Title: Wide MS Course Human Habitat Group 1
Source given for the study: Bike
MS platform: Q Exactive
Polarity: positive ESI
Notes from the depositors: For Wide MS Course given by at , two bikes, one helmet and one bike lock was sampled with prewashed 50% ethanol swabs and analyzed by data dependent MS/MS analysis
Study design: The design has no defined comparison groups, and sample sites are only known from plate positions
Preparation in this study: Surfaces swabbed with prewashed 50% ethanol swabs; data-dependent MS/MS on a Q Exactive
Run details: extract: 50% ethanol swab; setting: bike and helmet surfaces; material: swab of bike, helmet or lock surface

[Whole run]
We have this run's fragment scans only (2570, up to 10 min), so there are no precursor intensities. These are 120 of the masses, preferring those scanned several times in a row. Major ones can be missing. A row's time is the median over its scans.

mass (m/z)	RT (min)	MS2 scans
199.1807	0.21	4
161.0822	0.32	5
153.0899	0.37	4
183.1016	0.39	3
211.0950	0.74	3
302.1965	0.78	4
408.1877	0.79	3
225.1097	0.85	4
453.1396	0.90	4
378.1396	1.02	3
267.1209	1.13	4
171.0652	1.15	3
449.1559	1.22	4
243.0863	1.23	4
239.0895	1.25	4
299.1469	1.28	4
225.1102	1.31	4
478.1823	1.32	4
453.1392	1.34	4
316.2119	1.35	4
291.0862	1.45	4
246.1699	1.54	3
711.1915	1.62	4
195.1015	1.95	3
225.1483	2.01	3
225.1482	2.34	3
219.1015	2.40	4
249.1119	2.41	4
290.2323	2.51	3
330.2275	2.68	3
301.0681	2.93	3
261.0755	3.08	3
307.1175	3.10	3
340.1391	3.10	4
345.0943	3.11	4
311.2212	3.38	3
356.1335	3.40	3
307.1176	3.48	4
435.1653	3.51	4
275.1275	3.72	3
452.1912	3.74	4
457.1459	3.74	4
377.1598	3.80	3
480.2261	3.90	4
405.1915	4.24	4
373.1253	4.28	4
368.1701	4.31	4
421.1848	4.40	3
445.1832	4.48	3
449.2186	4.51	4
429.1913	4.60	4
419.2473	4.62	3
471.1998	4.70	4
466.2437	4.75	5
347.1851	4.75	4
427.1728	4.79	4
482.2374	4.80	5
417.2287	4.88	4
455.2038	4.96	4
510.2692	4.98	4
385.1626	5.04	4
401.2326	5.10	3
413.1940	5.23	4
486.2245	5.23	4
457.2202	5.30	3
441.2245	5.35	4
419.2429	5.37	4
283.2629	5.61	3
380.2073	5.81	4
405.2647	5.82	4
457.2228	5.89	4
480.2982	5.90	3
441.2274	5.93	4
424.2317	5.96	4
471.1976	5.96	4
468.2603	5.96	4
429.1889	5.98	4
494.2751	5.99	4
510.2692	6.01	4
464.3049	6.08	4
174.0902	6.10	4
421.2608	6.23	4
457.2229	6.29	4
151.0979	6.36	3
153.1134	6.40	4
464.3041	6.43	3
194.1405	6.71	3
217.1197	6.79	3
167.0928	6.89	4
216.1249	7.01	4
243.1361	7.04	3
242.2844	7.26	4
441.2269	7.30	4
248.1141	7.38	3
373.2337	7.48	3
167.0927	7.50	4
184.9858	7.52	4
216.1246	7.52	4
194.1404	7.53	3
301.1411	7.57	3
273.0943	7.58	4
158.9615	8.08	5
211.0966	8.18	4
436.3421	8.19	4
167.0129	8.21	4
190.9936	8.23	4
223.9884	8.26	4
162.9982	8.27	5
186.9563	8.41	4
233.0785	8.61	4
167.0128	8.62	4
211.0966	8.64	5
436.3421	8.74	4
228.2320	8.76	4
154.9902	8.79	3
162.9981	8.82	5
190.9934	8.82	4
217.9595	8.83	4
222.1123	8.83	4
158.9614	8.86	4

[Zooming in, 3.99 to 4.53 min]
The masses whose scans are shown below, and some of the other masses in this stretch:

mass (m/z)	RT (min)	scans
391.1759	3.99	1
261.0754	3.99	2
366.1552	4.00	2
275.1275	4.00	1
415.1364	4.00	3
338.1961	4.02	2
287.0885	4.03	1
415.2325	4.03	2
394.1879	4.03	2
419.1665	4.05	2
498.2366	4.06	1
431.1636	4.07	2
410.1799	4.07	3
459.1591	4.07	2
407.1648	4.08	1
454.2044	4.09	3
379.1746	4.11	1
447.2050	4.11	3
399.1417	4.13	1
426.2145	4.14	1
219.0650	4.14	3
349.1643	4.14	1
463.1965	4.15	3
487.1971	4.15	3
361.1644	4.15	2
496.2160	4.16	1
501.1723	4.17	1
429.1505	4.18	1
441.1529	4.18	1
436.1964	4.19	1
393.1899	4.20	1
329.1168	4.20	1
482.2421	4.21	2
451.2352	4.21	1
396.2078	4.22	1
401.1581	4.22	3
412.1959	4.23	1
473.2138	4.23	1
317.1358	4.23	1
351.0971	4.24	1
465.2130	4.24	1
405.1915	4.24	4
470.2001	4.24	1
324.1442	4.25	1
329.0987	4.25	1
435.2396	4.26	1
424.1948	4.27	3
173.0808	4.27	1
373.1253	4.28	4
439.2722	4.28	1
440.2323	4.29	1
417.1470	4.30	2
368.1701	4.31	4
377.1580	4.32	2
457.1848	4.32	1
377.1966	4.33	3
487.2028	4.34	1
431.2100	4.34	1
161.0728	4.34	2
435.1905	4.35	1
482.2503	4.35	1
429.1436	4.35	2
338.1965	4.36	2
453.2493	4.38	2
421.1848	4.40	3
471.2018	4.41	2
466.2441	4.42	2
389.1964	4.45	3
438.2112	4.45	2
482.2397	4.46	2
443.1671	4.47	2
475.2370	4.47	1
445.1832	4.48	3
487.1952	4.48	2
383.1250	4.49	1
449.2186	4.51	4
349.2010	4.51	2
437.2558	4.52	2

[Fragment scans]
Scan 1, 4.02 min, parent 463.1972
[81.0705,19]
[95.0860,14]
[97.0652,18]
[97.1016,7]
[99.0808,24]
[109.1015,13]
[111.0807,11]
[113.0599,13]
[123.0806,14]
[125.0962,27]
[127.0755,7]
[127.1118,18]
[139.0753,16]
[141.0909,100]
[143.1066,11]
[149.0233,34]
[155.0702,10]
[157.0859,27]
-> Tentative composition C24H31O9+. Another ion of the same compound would help confirm this.
Peaks: 157.0859 C8H13O3+ | 155.0702 C8H11O3+ | 143.1066 C8H15O2+ | 141.0909 C8H13O2+ | 139.0753 C8H11O2+ | 127.1118 C8H15O+ | 127.0755 C7H11O2+ | 113.0599 C6H9O2+ | 111.0807 C7H11O+ | 109.1015 C8H13+ | 99.0808 C6H11O+ | 97.1016 C7H13+ | 97.0652 C6H9O+ | 95.0860 C7H11+ | 81.0705 C6H9+

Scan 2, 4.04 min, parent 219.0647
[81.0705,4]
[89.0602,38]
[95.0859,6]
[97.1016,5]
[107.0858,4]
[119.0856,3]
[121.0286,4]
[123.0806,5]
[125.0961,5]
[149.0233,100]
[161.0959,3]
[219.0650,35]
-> The ion is C12H11O4+. Likely class: Benzene and substituted derivatives.

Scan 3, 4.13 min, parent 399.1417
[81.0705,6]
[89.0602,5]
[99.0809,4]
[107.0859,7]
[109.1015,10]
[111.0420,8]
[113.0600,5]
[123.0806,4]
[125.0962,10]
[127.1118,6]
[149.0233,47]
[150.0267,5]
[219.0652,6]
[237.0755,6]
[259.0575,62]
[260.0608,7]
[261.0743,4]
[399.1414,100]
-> Tentative formulas, best first: C20H24NaO7+, score 0.25. Small ions: 127.1118 C8H15O+, 113.0600 C6H9O2+, 109.1015 C8H13+, 107.0859 C8H11+, 99.0809 C6H11O+, 89.0602 C4H9O2+, 81.0705 C6H9+.

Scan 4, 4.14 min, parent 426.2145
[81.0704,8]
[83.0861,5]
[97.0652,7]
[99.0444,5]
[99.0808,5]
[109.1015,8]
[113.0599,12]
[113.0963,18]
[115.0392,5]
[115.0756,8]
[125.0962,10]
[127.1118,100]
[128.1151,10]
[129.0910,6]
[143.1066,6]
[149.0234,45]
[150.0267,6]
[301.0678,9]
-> Tentative formulas, best first: C18H36NO8S+, score 0.09. Small ions: 143.1066 C8H15O2+, 129.0910 C7H13O2+, 127.1118 C8H15O+, 115.0756 C6H11O2+, 115.0392 C5H7O3+, 113.0963 C7H13O+, 113.0599 C6H9O2+, 109.1015 C8H13+, 99.0808 C6H11O+, 99.0444 C5H7O2+, 97.0652 C6H9O+, 83.0861 C6H11+, 81.0704 C6H9+.

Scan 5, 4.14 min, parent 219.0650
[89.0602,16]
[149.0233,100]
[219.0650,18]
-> The ion is C12H11O4+. Likely class: Benzene and substituted derivatives.

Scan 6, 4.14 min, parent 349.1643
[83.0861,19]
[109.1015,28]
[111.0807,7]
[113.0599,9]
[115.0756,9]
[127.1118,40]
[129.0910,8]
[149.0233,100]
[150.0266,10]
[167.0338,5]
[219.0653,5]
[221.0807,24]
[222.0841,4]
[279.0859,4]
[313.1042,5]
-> Tentative composition C19H25O6+. The call may need more than this one scan.
Peaks: 221.0807 C12H13O4+ | 219.0653 C12H11O4+ | 167.0338 C8H7O4+ | 129.0910 C7H13O2+ | 127.1118 C8H15O+ | 115.0756 C6H11O2+ | 113.0599 C6H9O2+ | 111.0807 C7H11O+ | 109.1015 C8H13+ | 83.0861 C6H11+

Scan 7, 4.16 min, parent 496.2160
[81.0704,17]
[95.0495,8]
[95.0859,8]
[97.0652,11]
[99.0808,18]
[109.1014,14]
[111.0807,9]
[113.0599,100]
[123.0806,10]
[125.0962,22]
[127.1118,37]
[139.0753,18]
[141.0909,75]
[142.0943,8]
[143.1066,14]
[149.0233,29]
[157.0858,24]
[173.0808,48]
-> Tentative formulas, best first: C24H34NO10+, score 0.30; C28H34NO5S+, score 0.13; C22H35NNaO10+, score 0.11. Small ions: 157.0858 C8H13O3+, 143.1066 C8H15O2+, 141.0909 C8H13O2+, 127.1118 C8H15O+, 113.0599 C6H9O2+, 111.0807 C7H11O+, 109.1014 C8H13+, 99.0808 C6H11O+, 97.0652 C6H9O+, 95.0859 C7H11+, 95.0495 C6H7O+, 81.0704 C6H9+.

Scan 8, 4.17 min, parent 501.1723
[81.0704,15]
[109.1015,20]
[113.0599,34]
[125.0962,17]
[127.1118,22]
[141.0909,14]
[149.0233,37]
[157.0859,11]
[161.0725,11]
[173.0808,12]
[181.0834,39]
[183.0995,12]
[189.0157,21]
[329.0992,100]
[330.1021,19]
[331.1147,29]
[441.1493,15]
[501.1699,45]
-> Tentative composition C24H30NaO10+.
Peaks: 501.1699 precursor | 331.1147 C16H20NaO6+ | 329.0992 C16H18NaO6+ | 189.0157 C8H6NaO4+ | 183.0995 C8H16NaO3+ | 181.0834 C8H14NaO3+ | 173.0808 C8H13O4+ | 157.0859 C8H13O3+ | 141.0909 C8H13O2+ | 127.1118 C8H15O+ | 113.0599 C6H9O2+ | 109.1015 C8H13+ | 81.0704 C6H9+

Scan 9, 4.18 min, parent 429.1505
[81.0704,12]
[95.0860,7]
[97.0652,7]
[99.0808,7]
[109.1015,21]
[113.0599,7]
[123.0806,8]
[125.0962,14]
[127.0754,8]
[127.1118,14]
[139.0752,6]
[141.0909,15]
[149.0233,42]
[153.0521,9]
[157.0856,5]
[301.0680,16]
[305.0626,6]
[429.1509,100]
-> Tentative formulas, best first: C18H25N2O10+, score 0.64. Top candidate: [M+H]+ of C18H24N2O10. Assuming C18H25N2O10+: fragments: 305.0626 C10H13N2O9+, 301.0680 C11H13N2O8+, 157.0856 C8H13O3+, 141.0909 C8H13O2+, 139.0752 C8H11O2+, 127.1118 C8H15O+, 127.0754 C7H11O2+, 113.0599 C6H9O2+, 109.1015 C8H13+, 99.0808 C6H11O+, 97.0652 C6H9O+, 95.0860 C7H11+, 81.0704 C6H9+.

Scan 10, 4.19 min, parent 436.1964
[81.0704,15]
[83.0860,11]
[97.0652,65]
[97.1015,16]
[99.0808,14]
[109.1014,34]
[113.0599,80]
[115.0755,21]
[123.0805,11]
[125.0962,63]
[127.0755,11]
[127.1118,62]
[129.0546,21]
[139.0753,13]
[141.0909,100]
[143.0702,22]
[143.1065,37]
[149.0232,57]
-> Tentative formulas, best first: C22H30NO8+, score 0.81. Top candidate: [M+NH4]+ of C22H26O8. Assuming C22H30NO8+: peaks explained: 143.1065 C8H15O2+, 143.0702 C7H11O3+, 141.0909 C8H13O2+, 139.0753 C8H11O2+, 129.0546 C6H9O3+, 127.1118 C8H15O+, 127.0755 C7H11O2+, 115.0755 C6H11O2+, 113.0599 C6H9O2+, 109.1014 C8H13+, 99.0808 C6H11O+, 97.1015 C7H13+, 97.0652 C6H9O+, 83.0860 C6H11+, 81.0704 C6H9+.

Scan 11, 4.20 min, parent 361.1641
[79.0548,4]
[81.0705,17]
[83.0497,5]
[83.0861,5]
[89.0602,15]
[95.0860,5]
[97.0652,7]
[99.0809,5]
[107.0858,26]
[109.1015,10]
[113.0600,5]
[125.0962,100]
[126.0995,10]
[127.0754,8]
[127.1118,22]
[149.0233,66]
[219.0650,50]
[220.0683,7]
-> C20H25O6+; most likely C20H24O6 as [M+H]+. No structure assigned.
Peaks: 219.0650 C12H11O4+ | 127.1118 C8H15O+ | 127.0754 C7H11O2+ | 113.0600 C6H9O2+ | 109.1015 C8H13+ | 107.0858 C8H11+ | 99.0809 C6H11O+ | 97.0652 C6H9O+ | 95.0860 C7H11+ | 89.0602 C4H9O2+ | 83.0861 C6H11+ | 83.0497 C5H7O+ | 81.0705 C6H9+

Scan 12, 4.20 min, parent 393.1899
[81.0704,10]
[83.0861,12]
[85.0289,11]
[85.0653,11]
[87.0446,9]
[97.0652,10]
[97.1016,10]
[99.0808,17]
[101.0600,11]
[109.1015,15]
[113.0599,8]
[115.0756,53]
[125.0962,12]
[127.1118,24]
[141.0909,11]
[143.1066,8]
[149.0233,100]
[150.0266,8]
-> Tentative formulas, best first: C21H29O7+, score 0.74. Top candidate: [M+H]+ of C21H28O7. Assuming C21H29O7+: assigned ions: 143.1066 C8H15O2+, 141.0909 C8H13O2+, 127.1118 C8H15O+, 115.0756 C6H11O2+, 113.0599 C6H9O2+, 109.1015 C8H13+, 101.0600 C5H9O2+, 99.0808 C6H11O+, 97.1016 C7H13+, 97.0652 C6H9O+, 87.0446 C4H7O2+, 85.0653 C5H9O+, 85.0289 C4H5O2+, 83.0861 C6H11+, 81.0704 C6H9+.

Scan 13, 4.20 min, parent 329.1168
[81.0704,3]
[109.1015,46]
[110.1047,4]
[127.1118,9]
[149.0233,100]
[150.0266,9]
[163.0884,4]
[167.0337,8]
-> Small ions: 127.1118 C8H15O+, 109.1015 C8H13+.

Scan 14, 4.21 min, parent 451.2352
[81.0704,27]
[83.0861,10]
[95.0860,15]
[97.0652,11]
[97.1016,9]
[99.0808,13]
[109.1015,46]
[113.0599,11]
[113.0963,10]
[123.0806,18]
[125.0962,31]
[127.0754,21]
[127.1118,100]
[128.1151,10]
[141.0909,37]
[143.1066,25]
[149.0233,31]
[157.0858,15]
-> Tentative formulas, best first: C23H36N2O5P+, score 0.20. Small ions: 157.0858 C8H13O3+, 143.1066 C8H15O2+, 141.0909 C8H13O2+, 127.1118 C8H15O+, 127.0754 C7H11O2+, 113.0963 C7H13O+, 113.0599 C6H9O2+, 109.1015 C8H13+, 99.0808 C6H11O+, 97.1016 C7H13+, 97.0652 C6H9O+, 95.0860 C7H11+, 83.0861 C6H11+, 81.0704 C6H9+.

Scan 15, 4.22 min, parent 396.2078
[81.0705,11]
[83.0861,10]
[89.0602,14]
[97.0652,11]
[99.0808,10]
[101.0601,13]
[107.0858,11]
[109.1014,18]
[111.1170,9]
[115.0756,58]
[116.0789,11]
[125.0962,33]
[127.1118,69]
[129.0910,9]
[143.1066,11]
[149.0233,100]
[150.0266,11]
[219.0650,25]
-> Small ions: 143.1066 C8H15O2+, 129.0910 C7H13O2+, 127.1118 C8H15O+, 115.0756 C6H11O2+, 111.1170 C8H15+, 109.1014 C8H13+, 107.0858 C8H11+, 101.0601 C5H9O2+, 99.0808 C6H11O+, 97.0652 C6H9O+, 89.0602 C4H9O2+, 83.0861 C6H11+, 81.0705 C6H9+.

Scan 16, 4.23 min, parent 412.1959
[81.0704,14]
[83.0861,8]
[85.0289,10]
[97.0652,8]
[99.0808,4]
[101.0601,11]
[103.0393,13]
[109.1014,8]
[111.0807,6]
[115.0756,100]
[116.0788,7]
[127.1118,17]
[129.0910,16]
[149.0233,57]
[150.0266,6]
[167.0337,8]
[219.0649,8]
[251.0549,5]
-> Tentative composition C20H30NO8+.
Peaks: 251.0549 C12H11O6+ | 219.0649 C12H11O4+ | 167.0337 C8H7O4+ | 129.0910 C7H13O2+ | 127.1118 C8H15O+ | 115.0756 C6H11O2+ | 111.0807 C7H11O+ | 109.1014 C8H13+ | 103.0393 C4H7O3+ | 101.0601 C5H9O2+ | 99.0808 C6H11O+ | 97.0652 C6H9O+ | 85.0289 C4H5O2+ | 83.0861 C6H11+ | 81.0704 C6H9+

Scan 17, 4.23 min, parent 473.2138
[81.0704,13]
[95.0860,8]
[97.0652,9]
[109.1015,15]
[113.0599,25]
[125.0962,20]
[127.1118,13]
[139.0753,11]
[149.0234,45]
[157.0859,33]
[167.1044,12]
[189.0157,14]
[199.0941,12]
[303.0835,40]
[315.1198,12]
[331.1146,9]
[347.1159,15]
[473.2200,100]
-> Small ions: 157.0859 C8H13O3+, 127.1118 C8H15O+, 113.0599 C6H9O2+, 109.1015 C8H13+, 97.0652 C6H9O+, 95.0860 C7H11+, 81.0704 C6H9+.

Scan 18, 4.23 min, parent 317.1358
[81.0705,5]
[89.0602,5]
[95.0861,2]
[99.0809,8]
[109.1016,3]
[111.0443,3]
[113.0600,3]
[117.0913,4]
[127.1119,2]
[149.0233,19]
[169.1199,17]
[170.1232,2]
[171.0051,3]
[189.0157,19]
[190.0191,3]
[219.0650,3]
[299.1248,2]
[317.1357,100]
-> C16H22NaO5+; most likely C16H22O5 as [M+Na]+. No structure assigned. Likely class: Benzene and substituted derivatives.
Ranked candidates for C16H22O5 [M+Na]+: Mono(2-ethyl-5-hydroxyhexyl)phthalate, CCC(CCC(C)O)COC(=O)c1ccccc1C(=O)O, p=0.12 | not listed, p=0.88
Peaks: 317.1357 precursor | 299.1248 C16H20NaO4+ (H2O lost) | 219.0650 C12H11O4+ | 189.0157 C8H6NaO4+ | 169.1199 C8H18NaO2+ | 127.1119 C8H15O+ | 117.0913 C6H13O2+ | 113.0600 C6H9O2+ | 111.0443 C6H7O2+ | 109.1016 C8H13+ | 99.0809 C6H11O+ | 95.0861 C7H11+ | 89.0602 C4H9O2+ | 81.0705 C6H9+

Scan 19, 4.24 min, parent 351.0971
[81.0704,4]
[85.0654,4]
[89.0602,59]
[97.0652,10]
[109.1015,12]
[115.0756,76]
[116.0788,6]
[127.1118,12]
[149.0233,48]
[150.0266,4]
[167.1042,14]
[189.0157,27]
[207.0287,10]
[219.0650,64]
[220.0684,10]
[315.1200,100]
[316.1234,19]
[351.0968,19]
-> Precursor loses HCl to 315.1200. Small ions: 127.1118 C8H15O+, 115.0756 C6H11O2+, 109.1015 C8H13+, 97.0652 C6H9O+, 89.0602 C4H9O2+. Possible markers: 89.0602 (polyethylene glycol unit).

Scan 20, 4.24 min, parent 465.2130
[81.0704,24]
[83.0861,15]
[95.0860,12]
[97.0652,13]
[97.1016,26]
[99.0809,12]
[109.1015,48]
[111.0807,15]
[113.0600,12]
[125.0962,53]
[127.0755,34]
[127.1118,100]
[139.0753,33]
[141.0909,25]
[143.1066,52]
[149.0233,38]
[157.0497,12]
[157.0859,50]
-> Tentative formulas, best first: C24H33O9+, score 0.52. Top candidate: [M+H]+ of C24H32O9. Assuming C24H33O9+: peaks explained: 157.0859 C8H13O3+, 157.0497 C7H9O4+, 143.1066 C8H15O2+, 141.0909 C8H13O2+, 139.0753 C8H11O2+, 127.1118 C8H15O+, 127.0755 C7H11O2+, 113.0600 C6H9O2+, 111.0807 C7H11O+, 109.1015 C8H13+, 99.0809 C6H11O+, 97.1016 C7H13+, 97.0652 C6H9O+, 95.0860 C7H11+, 83.0861 C6H11+, 81.0704 C6H9+.

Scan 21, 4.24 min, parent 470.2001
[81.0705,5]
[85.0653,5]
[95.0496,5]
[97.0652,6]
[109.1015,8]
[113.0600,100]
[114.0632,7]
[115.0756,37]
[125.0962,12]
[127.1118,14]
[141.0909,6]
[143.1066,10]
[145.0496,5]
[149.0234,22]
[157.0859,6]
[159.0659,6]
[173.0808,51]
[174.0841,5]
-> Tentative formulas, best first: C26H32NO5S+, score 0.30; C22H32NO10+, score 0.15; C20H33NNaO10+, score 0.15. Small ions: 157.0859 C8H13O3+, 143.1066 C8H15O2+, 141.0909 C8H13O2+, 127.1118 C8H15O+, 115.0756 C6H11O2+, 113.0600 C6H9O2+, 109.1015 C8H13+, 97.0652 C6H9O+, 95.0496 C6H7O+, 81.0705 C6H9+.

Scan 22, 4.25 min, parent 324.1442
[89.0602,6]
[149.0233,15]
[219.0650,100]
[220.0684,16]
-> Tentative composition C16H22NO6+.
Peaks: 219.0650 C12H11O4+ | 89.0602 C4H9O2+

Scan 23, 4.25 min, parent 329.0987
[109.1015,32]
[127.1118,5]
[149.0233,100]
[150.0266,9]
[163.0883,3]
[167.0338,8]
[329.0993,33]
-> Tentative composition C16H18NaO6+. Another ion of the same compound would help confirm this.
Peaks: 329.0993 precursor | 167.0338 C8H7O4+ | 127.1118 C8H15O+ | 109.1015 C8H13+

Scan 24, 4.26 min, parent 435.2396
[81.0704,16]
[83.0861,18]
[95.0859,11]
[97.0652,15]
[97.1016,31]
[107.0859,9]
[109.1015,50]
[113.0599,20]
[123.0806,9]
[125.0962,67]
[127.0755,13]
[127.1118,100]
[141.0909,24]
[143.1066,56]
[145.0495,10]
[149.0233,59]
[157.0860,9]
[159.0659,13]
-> Tentative formulas, best first: C24H35O7+, score 0.23. Small ions: 157.0860 C8H13O3+, 143.1066 C8H15O2+, 141.0909 C8H13O2+, 127.1118 C8H15O+, 127.0755 C7H11O2+, 113.0599 C6H9O2+, 109.1015 C8H13+, 107.0859 C8H11+, 97.1016 C7H13+, 97.0652 C6H9O+, 95.0859 C7H11+, 83.0861 C6H11+, 81.0704 C6H9+.

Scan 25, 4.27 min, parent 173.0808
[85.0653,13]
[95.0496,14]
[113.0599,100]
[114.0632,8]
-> The ion is C8H13O4+.
Peaks: 113.0599 C6H9O2+ (C2H4O2 lost) | 95.0496 C6H7O+ (C2H6O3 lost) | 85.0653 C5H9O+ (C3H4O3 lost)

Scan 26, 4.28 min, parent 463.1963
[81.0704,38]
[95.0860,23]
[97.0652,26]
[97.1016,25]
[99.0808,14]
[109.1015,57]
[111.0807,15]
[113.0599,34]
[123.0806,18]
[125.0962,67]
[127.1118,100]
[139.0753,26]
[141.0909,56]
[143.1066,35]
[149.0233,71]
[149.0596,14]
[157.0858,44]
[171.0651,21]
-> Tentative formulas, best first: C24H31O9+, score 0.82. Top candidate: [M+H]+ of C24H30O9. Assuming C24H31O9+: fragments: 171.0651 C8H11O4+, 157.0858 C8H13O3+, 149.0596 C9H9O2+, 143.1066 C8H15O2+, 141.0909 C8H13O2+, 139.0753 C8H11O2+, 127.1118 C8H15O+, 113.0599 C6H9O2+, 111.0807 C7H11O+, 109.1015 C8H13+, 99.0808 C6H11O+, 97.1016 C7H13+, 97.0652 C6H9O+, 95.0860 C7H11+, 81.0704 C6H9+.

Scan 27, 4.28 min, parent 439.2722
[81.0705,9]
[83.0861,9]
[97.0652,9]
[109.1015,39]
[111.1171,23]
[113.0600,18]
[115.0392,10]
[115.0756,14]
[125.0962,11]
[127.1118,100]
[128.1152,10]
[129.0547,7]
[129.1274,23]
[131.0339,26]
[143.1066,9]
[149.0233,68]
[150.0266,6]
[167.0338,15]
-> Tentative formulas, best first: C21H43O7S+, score 0.78. Top candidate: [M+H]+ of C21H42O7S. Assuming C21H43O7S+: peaks explained: 167.0338 C8H7O4+, 143.1066 C8H15O2+, 131.0339 C5H7O4+, 129.1274 C8H17O+, 129.0547 C6H9O3+, 127.1118 C8H15O+, 115.0756 C6H11O2+, 115.0392 C5H7O3+, 113.0600 C6H9O2+, 111.1171 C8H15+, 109.1015 C8H13+, 97.0652 C6H9O+, 83.0861 C6H11+, 81.0705 C6H9+.

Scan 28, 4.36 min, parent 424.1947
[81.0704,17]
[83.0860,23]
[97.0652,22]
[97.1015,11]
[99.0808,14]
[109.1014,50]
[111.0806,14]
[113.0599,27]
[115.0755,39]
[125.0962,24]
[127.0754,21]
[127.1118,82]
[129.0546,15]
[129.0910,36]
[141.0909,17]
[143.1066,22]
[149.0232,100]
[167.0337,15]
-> Tentative formulas, best first: C21H30NO8+, score 0.19. Small ions: 143.1066 C8H15O2+, 129.0910 C7H13O2+, 129.0546 C6H9O3+, 127.1118 C8H15O+, 127.0754 C7H11O2+, 115.0755 C6H11O2+, 113.0599 C6H9O2+, 111.0806 C7H11O+, 109.1014 C8H13+, 99.0808 C6H11O+, 97.1015 C7H13+, 97.0652 C6H9O+, 83.0860 C6H11+, 81.0704 C6H9+.

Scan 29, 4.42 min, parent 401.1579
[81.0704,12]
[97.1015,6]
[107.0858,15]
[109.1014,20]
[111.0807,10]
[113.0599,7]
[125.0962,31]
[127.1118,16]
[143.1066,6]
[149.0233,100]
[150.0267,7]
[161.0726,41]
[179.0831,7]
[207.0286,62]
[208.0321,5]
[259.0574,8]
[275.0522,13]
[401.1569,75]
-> C20H26NaO7+; most likely C20H26O7 as [M+Na]+. No structure assigned. Another ion of the same compound would help confirm this.
Peaks: 401.1569 precursor | 275.0522 C12H12NaO6+ | 259.0574 C12H12NaO5+ | 207.0286 C10H7O5+ | 143.1066 C8H15O2+ | 127.1118 C8H15O+ | 113.0599 C6H9O2+ | 111.0807 C7H11O+ | 109.1014 C8H13+ | 107.0858 C8H11+ | 97.1015 C7H13+ | 81.0704 C6H9+

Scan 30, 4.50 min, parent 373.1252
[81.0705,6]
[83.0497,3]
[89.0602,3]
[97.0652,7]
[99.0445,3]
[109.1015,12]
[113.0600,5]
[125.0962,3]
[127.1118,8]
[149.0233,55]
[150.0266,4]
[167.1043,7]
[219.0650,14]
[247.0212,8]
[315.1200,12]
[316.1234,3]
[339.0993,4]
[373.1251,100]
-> Tentative composition C18H22NaO7+.
Peaks: 373.1251 precursor | 315.1200 C16H20NaO5+ (C2H2O2 lost) | 247.0212 C10H8NaO6+ | 219.0650 C12H11O4+ | 167.1043 C8H16NaO2+ | 127.1118 C8H15O+ | 113.0600 C6H9O2+ | 109.1015 C8H13+ | 99.0445 C5H7O2+ | 97.0652 C6H9O+ | 89.0602 C4H9O2+ | 83.0497 C5H7O+ | 81.0705 C6H9+

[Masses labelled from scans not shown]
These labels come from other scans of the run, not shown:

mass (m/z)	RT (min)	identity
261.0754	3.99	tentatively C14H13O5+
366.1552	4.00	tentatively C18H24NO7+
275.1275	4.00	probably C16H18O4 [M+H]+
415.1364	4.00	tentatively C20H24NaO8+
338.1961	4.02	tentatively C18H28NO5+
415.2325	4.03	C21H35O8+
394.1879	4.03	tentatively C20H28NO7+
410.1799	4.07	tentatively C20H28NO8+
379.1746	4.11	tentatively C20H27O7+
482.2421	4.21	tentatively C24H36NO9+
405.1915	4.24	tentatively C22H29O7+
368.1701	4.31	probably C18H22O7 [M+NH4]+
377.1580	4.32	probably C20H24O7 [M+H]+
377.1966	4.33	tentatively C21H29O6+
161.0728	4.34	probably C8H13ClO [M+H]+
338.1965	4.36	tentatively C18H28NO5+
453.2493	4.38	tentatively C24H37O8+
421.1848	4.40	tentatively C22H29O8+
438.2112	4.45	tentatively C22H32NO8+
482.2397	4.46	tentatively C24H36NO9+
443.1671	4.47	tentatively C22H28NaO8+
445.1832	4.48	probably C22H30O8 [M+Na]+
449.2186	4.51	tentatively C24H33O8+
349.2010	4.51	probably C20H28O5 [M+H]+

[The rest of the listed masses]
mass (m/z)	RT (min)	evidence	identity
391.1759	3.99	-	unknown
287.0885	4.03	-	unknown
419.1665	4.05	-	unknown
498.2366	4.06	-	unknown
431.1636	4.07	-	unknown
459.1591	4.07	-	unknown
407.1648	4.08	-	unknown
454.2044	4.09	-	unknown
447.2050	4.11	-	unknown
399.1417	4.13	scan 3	unknown
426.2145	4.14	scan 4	unknown
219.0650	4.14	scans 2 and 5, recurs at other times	C12H11O4+ (perhaps background, or a peak's tail)
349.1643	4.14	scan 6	tentatively C19H25O6+
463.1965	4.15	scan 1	tentatively C24H31O9+
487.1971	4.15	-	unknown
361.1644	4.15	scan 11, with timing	probably [M+H-H2O]+ of the molecule that gives 401.1581 (C20H26O7)
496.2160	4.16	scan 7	unknown
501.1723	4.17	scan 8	tentatively C24H30NaO10+
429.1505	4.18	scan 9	unknown
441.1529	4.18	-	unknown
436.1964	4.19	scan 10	unknown
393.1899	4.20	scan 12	unknown
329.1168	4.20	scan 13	unknown
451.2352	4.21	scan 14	unknown
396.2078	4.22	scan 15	unknown
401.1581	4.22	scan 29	probably C20H26O7 [M+Na]+
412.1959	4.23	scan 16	tentatively C20H30NO8+
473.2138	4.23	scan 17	unknown
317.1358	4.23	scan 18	probably C16H22O5 [M+Na]+
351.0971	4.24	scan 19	unknown
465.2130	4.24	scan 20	unknown
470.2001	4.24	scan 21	unknown
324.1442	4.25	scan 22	tentatively C16H22NO6+
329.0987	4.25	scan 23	tentatively C16H18NaO6+
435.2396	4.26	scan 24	unknown
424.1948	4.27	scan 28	unknown
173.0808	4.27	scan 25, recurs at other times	C8H13O4+ (perhaps background, or a peak's tail)
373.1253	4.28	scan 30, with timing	probably [M+Na]+ of the molecule that gives 368.1701 (C18H22O7)
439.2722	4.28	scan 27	unknown
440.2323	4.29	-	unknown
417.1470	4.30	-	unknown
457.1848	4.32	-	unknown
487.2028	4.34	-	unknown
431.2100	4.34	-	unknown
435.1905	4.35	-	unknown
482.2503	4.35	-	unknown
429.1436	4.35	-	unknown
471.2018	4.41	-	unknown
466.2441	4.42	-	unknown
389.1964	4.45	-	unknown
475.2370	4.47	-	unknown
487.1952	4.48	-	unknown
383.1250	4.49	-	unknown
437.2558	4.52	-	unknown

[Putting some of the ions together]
- At 4.22 min, 2 masses probably come from one molecule, C20H26O7: 401.1581 [M+Na]+ and 361.1644 [M+H-H2O]+.
- At 4.31 min, 2 masses probably come from one molecule, C18H22O7: 368.1701 [M+NH4]+ and 373.1253 [M+Na]+.